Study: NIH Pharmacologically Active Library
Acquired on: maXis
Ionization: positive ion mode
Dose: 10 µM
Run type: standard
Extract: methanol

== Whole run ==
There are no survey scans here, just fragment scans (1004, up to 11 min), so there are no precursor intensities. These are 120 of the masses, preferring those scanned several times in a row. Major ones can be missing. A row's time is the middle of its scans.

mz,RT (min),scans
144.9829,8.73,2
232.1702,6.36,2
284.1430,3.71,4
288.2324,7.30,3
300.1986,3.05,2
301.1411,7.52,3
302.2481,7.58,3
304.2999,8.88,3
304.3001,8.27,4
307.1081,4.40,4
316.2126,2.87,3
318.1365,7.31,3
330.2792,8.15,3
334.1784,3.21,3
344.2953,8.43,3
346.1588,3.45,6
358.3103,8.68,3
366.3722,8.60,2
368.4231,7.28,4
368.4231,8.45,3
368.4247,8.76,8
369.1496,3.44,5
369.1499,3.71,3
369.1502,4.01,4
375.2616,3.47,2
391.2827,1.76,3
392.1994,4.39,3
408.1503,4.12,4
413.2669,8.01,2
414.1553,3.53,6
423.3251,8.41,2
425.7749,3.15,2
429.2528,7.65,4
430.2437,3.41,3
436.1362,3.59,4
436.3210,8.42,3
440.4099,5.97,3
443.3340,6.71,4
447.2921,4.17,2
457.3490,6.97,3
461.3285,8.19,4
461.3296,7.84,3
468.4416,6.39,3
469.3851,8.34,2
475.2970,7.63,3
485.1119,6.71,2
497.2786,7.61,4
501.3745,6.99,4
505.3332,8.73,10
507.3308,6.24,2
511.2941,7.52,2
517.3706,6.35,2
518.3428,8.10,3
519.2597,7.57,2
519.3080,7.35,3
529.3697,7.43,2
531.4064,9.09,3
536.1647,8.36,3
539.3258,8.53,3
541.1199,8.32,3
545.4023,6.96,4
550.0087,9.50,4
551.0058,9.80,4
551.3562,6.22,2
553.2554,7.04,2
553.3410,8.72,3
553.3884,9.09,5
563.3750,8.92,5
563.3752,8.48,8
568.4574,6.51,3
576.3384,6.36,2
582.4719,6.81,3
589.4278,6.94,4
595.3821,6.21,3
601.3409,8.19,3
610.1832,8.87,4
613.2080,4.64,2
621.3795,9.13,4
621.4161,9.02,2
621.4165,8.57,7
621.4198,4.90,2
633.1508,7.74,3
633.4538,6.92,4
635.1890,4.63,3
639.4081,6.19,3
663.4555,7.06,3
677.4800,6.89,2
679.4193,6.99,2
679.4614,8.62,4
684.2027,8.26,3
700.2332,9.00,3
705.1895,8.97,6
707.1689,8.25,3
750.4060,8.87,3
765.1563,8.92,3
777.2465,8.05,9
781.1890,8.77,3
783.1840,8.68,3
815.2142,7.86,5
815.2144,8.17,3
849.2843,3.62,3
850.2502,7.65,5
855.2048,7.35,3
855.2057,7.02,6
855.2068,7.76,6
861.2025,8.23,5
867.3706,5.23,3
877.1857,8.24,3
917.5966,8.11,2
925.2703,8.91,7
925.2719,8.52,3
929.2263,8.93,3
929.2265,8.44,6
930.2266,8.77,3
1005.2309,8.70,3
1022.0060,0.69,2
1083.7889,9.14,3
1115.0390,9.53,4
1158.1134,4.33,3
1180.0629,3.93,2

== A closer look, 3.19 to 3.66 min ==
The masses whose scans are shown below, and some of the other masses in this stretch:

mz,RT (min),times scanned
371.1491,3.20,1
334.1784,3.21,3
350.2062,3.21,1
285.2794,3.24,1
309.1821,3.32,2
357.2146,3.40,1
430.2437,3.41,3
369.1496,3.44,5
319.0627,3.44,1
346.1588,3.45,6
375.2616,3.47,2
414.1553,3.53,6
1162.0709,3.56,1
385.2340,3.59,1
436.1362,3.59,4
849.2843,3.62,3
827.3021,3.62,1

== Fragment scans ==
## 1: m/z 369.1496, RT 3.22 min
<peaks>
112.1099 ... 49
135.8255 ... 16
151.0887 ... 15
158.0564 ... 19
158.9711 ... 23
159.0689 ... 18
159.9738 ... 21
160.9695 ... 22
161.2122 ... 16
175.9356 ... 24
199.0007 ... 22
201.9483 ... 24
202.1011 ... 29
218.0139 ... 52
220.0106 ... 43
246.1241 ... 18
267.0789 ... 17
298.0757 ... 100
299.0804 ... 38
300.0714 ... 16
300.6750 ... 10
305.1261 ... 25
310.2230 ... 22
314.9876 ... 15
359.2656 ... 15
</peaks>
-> Tentatively CN(C(=O)Cc1ccc(Cl)c(Cl)c1)C1CCCCC1N1CCCC1 (C19H26Cl2N2O, [M+H]+). Some main peaks are unassigned, so the spectrum may be mixed.

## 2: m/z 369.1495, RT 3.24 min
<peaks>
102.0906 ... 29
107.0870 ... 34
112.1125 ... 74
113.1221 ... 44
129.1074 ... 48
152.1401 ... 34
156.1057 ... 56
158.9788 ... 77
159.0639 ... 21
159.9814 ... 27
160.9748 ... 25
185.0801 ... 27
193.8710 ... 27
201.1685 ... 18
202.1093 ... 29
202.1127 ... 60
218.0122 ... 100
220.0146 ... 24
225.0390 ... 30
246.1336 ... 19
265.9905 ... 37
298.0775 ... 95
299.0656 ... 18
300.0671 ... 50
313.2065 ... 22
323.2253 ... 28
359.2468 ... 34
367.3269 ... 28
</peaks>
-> Tentatively CN(C(=O)Cc1ccc(Cl)c(Cl)c1)C1CCCCC1N1CCCC1 (C19H26Cl2N2O, [M+H]+). Some main peaks are unassigned, so the spectrum may be mixed.

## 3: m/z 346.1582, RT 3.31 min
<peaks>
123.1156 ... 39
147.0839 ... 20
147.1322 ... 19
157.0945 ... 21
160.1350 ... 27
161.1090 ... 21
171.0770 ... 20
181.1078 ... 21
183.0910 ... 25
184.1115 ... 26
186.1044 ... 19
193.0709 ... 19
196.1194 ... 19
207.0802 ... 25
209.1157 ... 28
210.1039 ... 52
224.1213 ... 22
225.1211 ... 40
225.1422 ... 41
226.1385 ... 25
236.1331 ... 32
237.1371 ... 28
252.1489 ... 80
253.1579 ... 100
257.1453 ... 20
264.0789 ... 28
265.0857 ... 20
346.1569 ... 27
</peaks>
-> Likely CCS(=O)(=O)Nc1cccc(C(=C2CCCCC2)c2c[nH]cn2)c1 (C18H23N3O2S, [M+H]+).
Fragment ions:
  123.1156 = C9H15+
  147.0839 = C7H15OS+ (C11H9N3O lost)
  161.1090 = C7H17N2S+ (C11H7NO2 lost)
  183.0910 = C12H11N2+ (C6H13NO2S lost)
  184.1115 = C13H14N+ (C5H10N2O2S lost)
  186.1044 = C8H16N3S+ (C10H8O2 lost)
  207.0802 = C15H11O+
  224.1213 = C11H18N3S+ (C7H6O2 lost)
  225.1422 = C12H21N2S+ (C6H3NO2 lost)
  226.1385 = C11H20N3S+ (C7H4O2 lost)
  237.1371 = C16H17N2+ (*c1cccc(C(=C2CCCCC2)c2c[nH]cn2)c1)
  252.1489 = C16H18N3+ (*Nc1cccc(C(=C2CCCCC2)c2c[nH]cn2)c1)
  264.0789 = C12H14N3O2S+ (C6H10 lost)
  346.1569 = precursor
Possible structures for C18H23N3O2S [M+H]+ (probability):
  CCS(=O)(=O)Nc1cccc(C(=C2CCCCC2)c2c[nH]cn2)c1, p=83%
  something else, p=17%

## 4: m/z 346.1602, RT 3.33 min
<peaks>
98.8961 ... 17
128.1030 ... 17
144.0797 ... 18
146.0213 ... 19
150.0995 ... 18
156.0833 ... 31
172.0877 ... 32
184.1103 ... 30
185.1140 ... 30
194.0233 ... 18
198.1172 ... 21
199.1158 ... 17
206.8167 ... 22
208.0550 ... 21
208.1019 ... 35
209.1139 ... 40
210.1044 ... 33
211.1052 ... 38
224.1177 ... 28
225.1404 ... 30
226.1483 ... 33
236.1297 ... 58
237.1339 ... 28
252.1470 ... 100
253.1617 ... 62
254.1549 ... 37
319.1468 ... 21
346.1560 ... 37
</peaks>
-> C18H23N3O2S, seen as [M+H]+; assigned to CCS(=O)(=O)Nc1cccc(C(=C2CCCCC2)c2c[nH]cn2)c1.
Fragment ions:
  144.0797 = C10H10N+
  156.0833 = C8H14NS+ (C10H10N2O2 lost)
  184.1103 = C13H14N+ (C5H10N2O2S lost)
  199.1158 = C11H19OS+ (C7H5N3O lost)
  224.1177 = C14H14N3+ (C4H10O2S lost)
  252.1470 = C16H18N3+ (*Nc1cccc(C(=C2CCCCC2)c2c[nH]cn2)c1)
  319.1468 = C17H23N2O2S+ (HCN lost)
  346.1560 = precursor
Possible structures for C18H23N3O2S [M+H]+ (probability):
  CCS(=O)(=O)Nc1cccc(C(=C2CCCCC2)c2c[nH]cn2)c1, p=100%
  something else, p=0%

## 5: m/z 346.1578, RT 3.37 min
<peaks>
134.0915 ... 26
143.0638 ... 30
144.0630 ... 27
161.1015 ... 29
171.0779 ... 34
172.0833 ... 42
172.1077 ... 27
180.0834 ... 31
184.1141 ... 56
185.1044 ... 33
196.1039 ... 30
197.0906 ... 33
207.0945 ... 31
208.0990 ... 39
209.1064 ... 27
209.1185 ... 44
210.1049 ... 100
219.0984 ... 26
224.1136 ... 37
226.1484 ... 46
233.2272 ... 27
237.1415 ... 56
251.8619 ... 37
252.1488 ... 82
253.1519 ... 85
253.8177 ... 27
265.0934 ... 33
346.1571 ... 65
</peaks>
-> Likely CCS(=O)(=O)Nc1cccc(C(=C2CCCCC2)c2c[nH]cn2)c1 (C18H23N3O2S, [M+H]+).
Fragment ions:
  134.0915 = C4H12N3O2+
  143.0638 = C6H11N2S+
  172.1077 = C7H14N3O2+ (C11H10S lost)
  180.0834 = C10H14NS+ (C8H10N2O2 lost)
  184.1141 = C10H18NS+ (C8H6N2O2 lost)
  207.0945 = C11H15N2S+ (C7H9NO2 lost)
  209.1064 = C14H13N2+ (C4H11NO2S lost)
  210.1049 = C10H16N3S+ (C8H8O2 lost)
  237.1415 = C13H21N2S+ (C5H3NO2 lost)
  252.1488 = C16H18N3+ (*Nc1cccc(C(=C2CCCCC2)c2c[nH]cn2)c1)
  346.1571 = precursor
Possible structures for C18H23N3O2S [M+H]+ (probability):
  CCS(=O)(=O)Nc1cccc(C(=C2CCCCC2)c2c[nH]cn2)c1, p=83%
  something else, p=17%

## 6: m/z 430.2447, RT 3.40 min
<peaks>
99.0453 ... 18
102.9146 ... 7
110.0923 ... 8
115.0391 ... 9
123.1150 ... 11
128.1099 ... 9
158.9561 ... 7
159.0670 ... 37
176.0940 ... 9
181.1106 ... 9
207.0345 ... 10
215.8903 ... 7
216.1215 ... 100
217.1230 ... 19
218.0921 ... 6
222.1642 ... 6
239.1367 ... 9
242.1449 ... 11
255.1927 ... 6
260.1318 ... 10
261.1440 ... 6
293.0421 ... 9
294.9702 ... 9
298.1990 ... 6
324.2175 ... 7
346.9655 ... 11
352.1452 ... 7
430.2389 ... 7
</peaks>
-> Likely COC(=O)CCC(=O)OCCN1C(C)(C)CC(OC(=O)CCC(=O)OC)CC1(C)C (C21H35NO8, [M+H]+). A better scan would help confirm this.
Fragment ions:
  99.0453 = C5H7O2+
  115.0391 = C5H7O3+ (*C(=O)CCC(=O)OC)
  123.1150 = C9H15+
  216.1215 = C10H18NO4+
  255.1927 = C15H27O3+ (C6H9NO5 lost)
  298.1990 = C16H28NO4+ (C5H8O4 lost)
  324.2175 = C18H30NO4+ (C3H6O4 lost)
  430.2389 = precursor
Possible structures for C21H35NO8 [M+H]+ (probability):
  COC(=O)CCC(=O)OCCN1C(C)(C)CC(OC(=O)CCC(=O)OC)CC1(C)C, p=73%
  something else, p=27%

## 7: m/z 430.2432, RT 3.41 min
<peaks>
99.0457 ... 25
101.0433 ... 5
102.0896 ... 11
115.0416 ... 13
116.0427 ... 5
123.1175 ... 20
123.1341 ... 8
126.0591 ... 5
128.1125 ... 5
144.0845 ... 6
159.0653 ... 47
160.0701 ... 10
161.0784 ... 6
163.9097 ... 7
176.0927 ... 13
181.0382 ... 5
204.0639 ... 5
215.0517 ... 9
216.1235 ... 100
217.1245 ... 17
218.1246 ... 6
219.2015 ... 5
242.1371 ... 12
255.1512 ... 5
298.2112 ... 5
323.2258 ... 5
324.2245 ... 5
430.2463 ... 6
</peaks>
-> Likely COC(=O)CCC(=O)OCCN1C(C)(C)CC(OC(=O)CCC(=O)OC)CC1(C)C (C21H35NO8, [M+H]+).
Fragment ions:
  102.0896 = C5H12NO+
  123.1175 = C9H15+
  159.0653 = C7H11O4+ (*CCOC(=O)CCC(=O)OC)
  176.0927 = C7H14NO4+
  204.0639 = C11H10NO3+
  216.1235 = C10H18NO4+
  242.1371 = C12H20NO4+ (C9H16O4 lost)
  430.2463 = precursor
Possible structures for C21H35NO8 [M+H]+ (probability):
  COC(=O)CCC(=O)OCCN1C(C)(C)CC(OC(=O)CCC(=O)OC)CC1(C)C, p=75%
  something else, p=25%

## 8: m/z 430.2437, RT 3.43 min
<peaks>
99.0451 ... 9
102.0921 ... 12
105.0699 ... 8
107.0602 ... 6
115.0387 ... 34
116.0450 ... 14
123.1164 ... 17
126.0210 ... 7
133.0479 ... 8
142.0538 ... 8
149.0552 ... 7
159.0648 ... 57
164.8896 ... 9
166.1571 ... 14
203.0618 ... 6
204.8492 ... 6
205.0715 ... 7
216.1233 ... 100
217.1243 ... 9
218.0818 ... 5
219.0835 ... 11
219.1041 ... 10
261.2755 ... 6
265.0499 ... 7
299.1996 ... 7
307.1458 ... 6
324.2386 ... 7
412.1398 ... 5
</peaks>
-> Likely COC(=O)CCC(=O)OCCN1C(C)(C)CC(OC(=O)CCC(=O)OC)CC1(C)C (C21H35NO8, [M+H]+). A better scan would help confirm this.
Fragment ions:
  99.0451 = C5H7O2+
  102.0921 = C5H12NO+
  105.0699 = C8H9+
  115.0387 = C5H7O3+ (*C(=O)CCC(=O)OC)
  123.1164 = C9H15+
  133.0479 = C5H9O4+ (*OC(=O)CCC(=O)OC)
  159.0648 = C7H11O4+ (*CCOC(=O)CCC(=O)OC)
  166.1571 = C11H20N+
  205.0715 = C8H13O6+
  216.1233 = C10H18NO4+
  218.0818 = C12H12NO3+
  219.0835 = C9H15O6+
  299.1996 = C20H27O2+
Possible structures for C21H35NO8 [M+H]+ (probability):
  COC(=O)CCC(=O)OCCN1C(C)(C)CC(OC(=O)CCC(=O)OC)CC1(C)C, p=73%
  something else, p=27%

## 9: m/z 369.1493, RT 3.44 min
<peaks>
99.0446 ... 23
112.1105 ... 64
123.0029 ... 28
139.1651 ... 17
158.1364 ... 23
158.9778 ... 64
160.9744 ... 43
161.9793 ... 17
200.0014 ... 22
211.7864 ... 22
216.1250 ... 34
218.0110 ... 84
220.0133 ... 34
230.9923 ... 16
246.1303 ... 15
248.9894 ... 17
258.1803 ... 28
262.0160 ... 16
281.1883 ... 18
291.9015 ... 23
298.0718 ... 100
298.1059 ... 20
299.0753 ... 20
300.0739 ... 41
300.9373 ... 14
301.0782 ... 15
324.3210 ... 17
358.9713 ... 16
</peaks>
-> Tentatively CN(C(=O)Cc1ccc(Cl)c(Cl)c1)C1CCCCC1N1CCCC1 (C19H26Cl2N2O, [M+H]+). Some main peaks are unassigned, so the spectrum may be mixed.

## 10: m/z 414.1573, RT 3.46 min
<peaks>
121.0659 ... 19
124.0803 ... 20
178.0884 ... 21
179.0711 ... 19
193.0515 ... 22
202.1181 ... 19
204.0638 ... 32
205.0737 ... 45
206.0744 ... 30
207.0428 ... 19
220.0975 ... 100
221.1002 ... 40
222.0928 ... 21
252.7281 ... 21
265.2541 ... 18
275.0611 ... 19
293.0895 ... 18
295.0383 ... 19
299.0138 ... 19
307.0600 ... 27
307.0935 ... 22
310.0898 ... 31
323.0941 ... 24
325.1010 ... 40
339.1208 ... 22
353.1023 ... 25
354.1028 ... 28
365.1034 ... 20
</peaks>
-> Tentatively Noscapine, COc1ccc2c(c1OC)C(=O)OC2C1c2c(cc3c(c2OC)OCO3)CCN1C (C22H23NO7, [M+H]+).
Fragment ions:
  121.0659 = C8H9O+
  179.0711 = C10H11O3+
  204.0638 = C11H10NO3+
  220.0975 = C12H14NO3+ (C10H10O4 lost)
  222.0928 = C15H12NO+ (C7H12O6 lost)
  307.0935 = C19H15O4+ (C3H9NO3 lost)
  310.0898 = C14H16NO7+ (C8H8 lost)
  339.1208 = C20H19O5+ (C2H5NO2 lost)
  353.1023 = C20H17O6+ (C2H7NO lost)
  365.1034 = C21H17O6+
Possible structures for C22H23NO7 [M+H]+ (probability):
  Noscapine, COc1ccc2c(c1OC)C(=O)OC2C1c2c(cc3c(c2OC)OCO3)CCN1C, p=57%
  COc1ccc2c(c1OC)C(C1c3c(cc4c(c3OC)OCO4)CCN1C)OC2=O, p=12%
  COc1cc2c(cc1OC)C(C1c3c(cc4c(c3OC)OCO4)CCN1C)OC2=O, p=7%
  something else, p=24%

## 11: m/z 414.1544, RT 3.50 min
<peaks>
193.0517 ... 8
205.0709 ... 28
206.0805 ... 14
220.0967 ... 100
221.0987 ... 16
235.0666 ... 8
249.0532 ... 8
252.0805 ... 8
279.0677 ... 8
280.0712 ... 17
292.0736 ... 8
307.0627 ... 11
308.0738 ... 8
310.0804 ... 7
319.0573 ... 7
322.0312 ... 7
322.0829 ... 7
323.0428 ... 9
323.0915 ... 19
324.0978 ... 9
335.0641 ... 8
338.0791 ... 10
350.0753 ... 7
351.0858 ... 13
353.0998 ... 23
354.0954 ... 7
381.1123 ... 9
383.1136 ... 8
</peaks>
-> Likely Noscapine, COc1ccc2c(c1OC)C(=O)OC2C1c2c(cc3c(c2OC)OCO3)CCN1C (C22H23NO7, [M+H]+).
Fragment ions:
  205.0709 = C8H13O6+
  206.0805 = C11H12NO3+
  220.0967 = C12H14NO3+ (*C1c2c(cc3c(c2OC)OCO3)CCN1C)
  249.0532 = C16H9O3+ (C6H15NO4 lost)
  252.0805 = C19H10N+
  308.0738 = C14H14NO7+ (C8H10 lost)
  319.0573 = C19H11O5+
  323.0915 = C19H15O5+ (C3H9NO2 lost)
  351.0858 = C20H15O6+
  353.0998 = C20H17O6+ (C2H7NO lost)
  354.0954 = C19H16NO6+ (C3H8O lost)
  383.1136 = C21H19O7+ (CH5N lost)
Possible structures for C22H23NO7 [M+H]+ (probability):
  Noscapine, COc1ccc2c(c1OC)C(=O)OC2C1c2c(cc3c(c2OC)OCO3)CCN1C, p=77%
  COc1ccc2c(c1OC)C(C1c3c(cc4c(c3OC)OCO4)CCN1C)OC2=O, p=6%
  COc1ccc2c(c1OC)C(=O)OC21Cc2c(cc3c(c2OC)OCO3)CCN1C, p=4%
  something else, p=13%

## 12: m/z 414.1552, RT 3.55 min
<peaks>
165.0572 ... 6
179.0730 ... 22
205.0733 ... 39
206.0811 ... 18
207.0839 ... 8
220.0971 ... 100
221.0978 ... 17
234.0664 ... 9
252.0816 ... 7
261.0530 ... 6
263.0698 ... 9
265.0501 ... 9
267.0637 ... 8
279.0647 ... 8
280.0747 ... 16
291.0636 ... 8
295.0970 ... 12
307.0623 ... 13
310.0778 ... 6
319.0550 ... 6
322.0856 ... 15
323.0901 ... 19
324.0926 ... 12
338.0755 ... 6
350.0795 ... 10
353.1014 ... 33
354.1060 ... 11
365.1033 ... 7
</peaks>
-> [M+H]+ of C22H23NO7: Noscapine, COc1ccc2c(c1OC)C(=O)OC2C1c2c(cc3c(c2OC)OCO3)CCN1C, or an isomer much like it.
Fragment ions:
  206.0811 = C11H12NO3+
  220.0971 = C12H14NO3+ (C10H10O4 lost)
  252.0816 = C19H10N+
  263.0698 = C17H11O3+ (C5H13NO4 lost)
  265.0501 = C16H9O4+ (C6H15NO3 lost)
  267.0637 = C16H11O4+ (C6H13NO3 lost)
  279.0647 = C17H11O4+ (C5H13NO3 lost)
  295.0970 = C18H15O4+ (C4H9NO3 lost)
  323.0901 = C19H15O5+ (C3H9NO2 lost)
  353.1014 = C20H17O6+ (C2H7NO lost)
  365.1033 = C21H17O6+
Possible structures for C22H23NO7 [M+H]+ (probability):
  Noscapine, COc1ccc2c(c1OC)C(=O)OC2C1c2c(cc3c(c2OC)OCO3)CCN1C, p=13%
  something else, p=87%

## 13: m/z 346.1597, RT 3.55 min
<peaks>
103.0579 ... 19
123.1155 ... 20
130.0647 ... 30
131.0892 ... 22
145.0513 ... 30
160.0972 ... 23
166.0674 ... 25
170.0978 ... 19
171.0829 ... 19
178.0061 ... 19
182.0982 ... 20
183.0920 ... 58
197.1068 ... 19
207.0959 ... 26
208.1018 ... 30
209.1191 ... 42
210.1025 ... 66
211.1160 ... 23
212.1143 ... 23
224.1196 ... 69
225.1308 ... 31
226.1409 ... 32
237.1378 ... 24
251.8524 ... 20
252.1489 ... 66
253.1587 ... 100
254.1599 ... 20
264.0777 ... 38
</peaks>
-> C18H23N3O2S, seen as [M+H]+; assigned to CCS(=O)(=O)Nc1cccc(C(=C2CCCCC2)c2c[nH]cn2)c1.
Fragment ions:
  103.0579 = C5H11S+
  123.1155 = C9H15+
  130.0647 = C9H8N+
  131.0892 = C7H15S+
  166.0674 = C9H12NS+ (C9H12N2O2 lost)
  171.0829 = C9H15OS+ (C9H9N3O lost)
  178.0061 = C7H4N3OS+ (C11H20O lost)
  182.0982 = C10H16NS+ (C8H8N2O2 lost)
  183.0920 = C12H11N2+ (C6H13NO2S lost)
  197.1068 = C13H13N2+ (C5H11NO2S lost)
  207.0959 = C11H15N2S+ (C7H9NO2 lost)
  210.1025 = C13H12N3+ (C5H12O2S lost)
  211.1160 = C12H19OS+ (C6H5N3O lost)
  225.1308 = C13H21OS+ (C5H3N3O lost)
  237.1378 = C16H17N2+ (*c1cccc(C(=C2CCCCC2)c2c[nH]cn2)c1)
  252.1489 = C16H18N3+ (*Nc1cccc(C(=C2CCCCC2)c2c[nH]cn2)c1)
  264.0777 = C12H14N3O2S+ (C6H10 lost)
Possible structures for C18H23N3O2S [M+H]+ (probability):
  CCS(=O)(=O)Nc1cccc(C(=C2CCCCC2)c2c[nH]cn2)c1, p=92%
  something else, p=8%

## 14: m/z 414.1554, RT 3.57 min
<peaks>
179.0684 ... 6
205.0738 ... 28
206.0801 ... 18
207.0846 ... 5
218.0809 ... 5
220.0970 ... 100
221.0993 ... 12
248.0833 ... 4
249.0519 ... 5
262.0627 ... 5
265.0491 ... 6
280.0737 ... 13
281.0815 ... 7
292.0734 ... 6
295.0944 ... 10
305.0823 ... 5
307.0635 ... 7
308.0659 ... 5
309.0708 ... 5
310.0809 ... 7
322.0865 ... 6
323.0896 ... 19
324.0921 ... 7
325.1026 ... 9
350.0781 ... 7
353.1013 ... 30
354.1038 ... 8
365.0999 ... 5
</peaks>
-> [M+H]+ of C22H23NO7: Noscapine, COc1ccc2c(c1OC)C(=O)OC2C1c2c(cc3c(c2OC)OCO3)CCN1C, or an isomer much like it.
Fragment ions:
  179.0684 = C10H11O3+
  206.0801 = C11H12NO3+
  218.0809 = C12H12NO3+ (C10H12O4 lost)
  220.0970 = C12H14NO3+ (C10H10O4 lost)
  249.0519 = C16H9O3+ (C6H15NO4 lost)
  265.0491 = C16H9O4+ (C6H15NO3 lost)
  281.0815 = C17H13O4+ (C5H11NO3 lost)
  295.0944 = C18H15O4+ (C4H9NO3 lost)
  305.0823 = C19H13O4+
  323.0896 = C19H15O5+ (C3H9NO2 lost)
  325.1026 = C19H17O5+ (C3H7NO2 lost)
  353.1013 = C20H17O6+ (C2H7NO lost)
  365.0999 = C21H17O6+
Possible structures for C22H23NO7 [M+H]+ (probability):
  Noscapine, COc1ccc2c(c1OC)C(=O)OC2C1c2c(cc3c(c2OC)OCO3)CCN1C, p=13%
  something else, p=87%

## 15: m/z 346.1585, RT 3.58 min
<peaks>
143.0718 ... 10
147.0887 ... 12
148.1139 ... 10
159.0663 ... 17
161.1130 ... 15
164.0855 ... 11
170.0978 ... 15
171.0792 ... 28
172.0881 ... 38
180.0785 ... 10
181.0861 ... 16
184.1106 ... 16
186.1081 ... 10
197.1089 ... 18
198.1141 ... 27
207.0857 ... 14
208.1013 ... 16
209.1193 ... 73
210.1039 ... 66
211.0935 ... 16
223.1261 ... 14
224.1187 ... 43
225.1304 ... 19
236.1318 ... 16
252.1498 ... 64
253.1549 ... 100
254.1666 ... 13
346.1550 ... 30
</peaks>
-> C18H23N3O2S, seen as [M+H]+; assigned to CCS(=O)(=O)Nc1cccc(C(=C2CCCCC2)c2c[nH]cn2)c1.
Fragment ions:
  148.1139 = C7H18NS+ (C11H6N2O2 lost)
  164.0855 = C5H14N3OS+ (C13H10O lost)
  171.0792 = C12H11O+ (C6H13N3OS lost)
  184.1106 = C13H14N+ (C5H10N2O2S lost)
  223.1261 = C12H19N2S+ (C6H5NO2 lost)
  225.1304 = C13H21OS+ (C5H3N3O lost)
  346.1550 = precursor
Possible structures for C18H23N3O2S [M+H]+ (probability):
  CCS(=O)(=O)Nc1cccc(C(=C2CCCCC2)c2c[nH]cn2)c1, p=100%
  something else, p=0%

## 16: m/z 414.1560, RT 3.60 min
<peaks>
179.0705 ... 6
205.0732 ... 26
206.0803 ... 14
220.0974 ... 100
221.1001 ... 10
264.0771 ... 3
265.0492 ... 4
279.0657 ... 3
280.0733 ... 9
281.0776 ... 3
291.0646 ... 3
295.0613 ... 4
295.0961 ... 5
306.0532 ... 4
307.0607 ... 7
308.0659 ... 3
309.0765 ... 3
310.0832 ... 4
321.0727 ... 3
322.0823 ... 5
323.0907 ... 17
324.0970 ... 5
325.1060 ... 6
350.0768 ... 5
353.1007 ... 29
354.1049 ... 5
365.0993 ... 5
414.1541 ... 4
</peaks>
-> [M+H]+ of C22H23NO7: Noscapine, COc1ccc2c(c1OC)C(=O)OC2C1c2c(cc3c(c2OC)OCO3)CCN1C, or an isomer much like it.
Fragment ions:
  179.0705 = C10H11O3+
  206.0803 = C11H12NO3+
  220.0974 = C12H14NO3+ (C10H10O4 lost)
  265.0492 = C16H9O4+ (C6H15NO3 lost)
  295.0961 = C18H15O4+ (C4H9NO3 lost)
  310.0832 = C21H12NO2+
  323.0907 = C19H15O5+ (C3H9NO2 lost)
  325.1060 = C19H17O5+ (C3H7NO2 lost)
  353.1007 = C20H17O6+ (C2H7NO lost)
  365.0993 = C21H17O6+
  414.1541 = precursor
Possible structures for C22H23NO7 [M+H]+ (probability):
  Noscapine, COc1ccc2c(c1OC)C(=O)OC2C1c2c(cc3c(c2OC)OCO3)CCN1C, p=13%
  something else, p=87%

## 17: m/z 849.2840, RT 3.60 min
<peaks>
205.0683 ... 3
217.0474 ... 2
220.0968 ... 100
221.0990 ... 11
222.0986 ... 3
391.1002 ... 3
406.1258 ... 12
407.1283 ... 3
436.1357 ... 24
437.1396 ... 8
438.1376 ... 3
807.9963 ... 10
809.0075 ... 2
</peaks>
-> Likely Noscapine, COc1ccc2c(c1OC)C(=O)OC2C1c2c(cc3c(c2OC)OCO3)CCN1C or a close isomer (C22H23NO7, [2M+Na]+). This ion alone may not settle the call.
Fragment ions:
  220.0968 = C12H14NO3+

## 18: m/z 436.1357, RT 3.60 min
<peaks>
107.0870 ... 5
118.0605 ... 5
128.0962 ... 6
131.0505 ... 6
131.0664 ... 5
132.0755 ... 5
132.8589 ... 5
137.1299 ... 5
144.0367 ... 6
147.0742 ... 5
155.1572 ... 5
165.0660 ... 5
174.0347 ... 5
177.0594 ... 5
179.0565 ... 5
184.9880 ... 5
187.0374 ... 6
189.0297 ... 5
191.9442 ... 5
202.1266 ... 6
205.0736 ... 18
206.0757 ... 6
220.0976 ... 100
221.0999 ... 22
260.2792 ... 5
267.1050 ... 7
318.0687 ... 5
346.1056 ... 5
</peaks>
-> Comes out with scan 11, and together they fit one molecule, C22H23NO7, as [M+H]+ there and [M+Na]+ here. Likely Noscapine, COc1ccc2c(c1OC)C(=O)OC2C1c2c(cc3c(c2OC)OCO3)CCN1C or a close isomer (C22H23NO7, [M+Na]+).
Fragment ions:
  107.0870 = C8H11+
  118.0605 = C6H9NNa+
  131.0505 = C9H7O+
  220.0976 = C12H14NO3+
Possible structures for C22H23NO7 [M+Na]+ (probability):
  Noscapine, COc1ccc2c(c1OC)C(=O)OC2C1c2c(cc3c(c2OC)OCO3)CCN1C, p=34%
  COc1ccc2c(c1OC)C(C1c3c(cc4c(c3OC)OCO4)CCN1C)OC2=O, p=19%
  COc1c(CO)ccc2c1C(=O)OC2C1c2c(cc3c(c2OC)OCO3)CCN1C, p=6%
  COc1cc2c(cc1OC)C(C1c3c(cc4c(c3OC)OCO4)CCN1C)OC2=O, p=6%
  COc1ccc2c(c1OC)C(=O)OC2C1c2c(cc3c(c2CO)OCO3)CCN1C, p=3%
  something else, p=32%

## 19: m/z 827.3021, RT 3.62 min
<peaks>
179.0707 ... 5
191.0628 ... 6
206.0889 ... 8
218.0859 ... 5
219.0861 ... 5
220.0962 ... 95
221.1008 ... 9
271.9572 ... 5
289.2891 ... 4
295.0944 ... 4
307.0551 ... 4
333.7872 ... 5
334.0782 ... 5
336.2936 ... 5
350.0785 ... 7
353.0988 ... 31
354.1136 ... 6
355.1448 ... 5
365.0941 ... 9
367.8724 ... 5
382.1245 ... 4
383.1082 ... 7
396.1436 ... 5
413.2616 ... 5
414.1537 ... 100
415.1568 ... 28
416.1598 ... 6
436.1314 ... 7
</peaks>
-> Comes out with scan 17, and together they fit one molecule, C22H23NO7, as [2M+Na]+ there and [2M+H]+ here. That would make the ion C44H47N2O14+.
Fragment ions:
  179.0707 = C10H11O3+
  219.0861 = C9H15O6+
  220.0962 = C12H14NO3+
  334.0782 = C12H16NO10+
  350.0785 = C23H12NO3+
  396.1436 = C22H22NO6+
  414.1537 = C22H24NO7+
  436.1314 = C31H18NO2+

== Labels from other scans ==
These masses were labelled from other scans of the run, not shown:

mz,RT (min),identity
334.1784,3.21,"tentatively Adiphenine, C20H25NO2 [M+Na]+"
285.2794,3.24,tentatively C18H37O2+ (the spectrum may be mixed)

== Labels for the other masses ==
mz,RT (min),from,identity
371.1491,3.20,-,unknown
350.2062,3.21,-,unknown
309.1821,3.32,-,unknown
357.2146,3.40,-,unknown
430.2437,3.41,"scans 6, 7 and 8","likely COC(=O)CCC(=O)OCCN1C(C)(C)CC(OC(=O)CCC(=O)OC)CC1(C)C, C21H35NO8 [M+H]+, usually a lab contaminant"
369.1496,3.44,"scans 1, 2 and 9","tentatively CN(C(=O)Cc1ccc(Cl)c(Cl)c1)C1CCCCC1N1CCCC1, C19H26Cl2N2O [M+H]+ (the spectrum may be mixed)"
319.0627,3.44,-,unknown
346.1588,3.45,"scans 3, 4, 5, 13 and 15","likely CCS(=O)(=O)Nc1cccc(C(=C2CCCCC2)c2c[nH]cn2)c1, C18H23N3O2S [M+H]+"
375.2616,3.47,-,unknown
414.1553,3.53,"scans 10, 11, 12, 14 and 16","likely Noscapine, C22H23NO7 [M+H]+"
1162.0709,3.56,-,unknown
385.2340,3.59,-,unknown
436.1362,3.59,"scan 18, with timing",probably [M+Na]+ of the molecule that gives 414.1553 (likely Noscapine)
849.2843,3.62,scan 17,"likely Noscapine or an isomer, C22H23NO7 [2M+Na]+"
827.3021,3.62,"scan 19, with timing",probably [2M+H]+ of the molecule that gives 849.2843 (likely Noscapine or an isomer)

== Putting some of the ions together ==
- At 3.53 min, 2 masses probably come from one molecule, likely Noscapine (C22H23NO7): 414.1553 [M+H]+ and 436.1362 [M+Na]+.
- At 3.62 min, 2 masses probably come from one molecule, likely Noscapine or an isomer (C22H23NO7): 849.2843 [2M+Na]+ and 827.3021 [2M+H]+.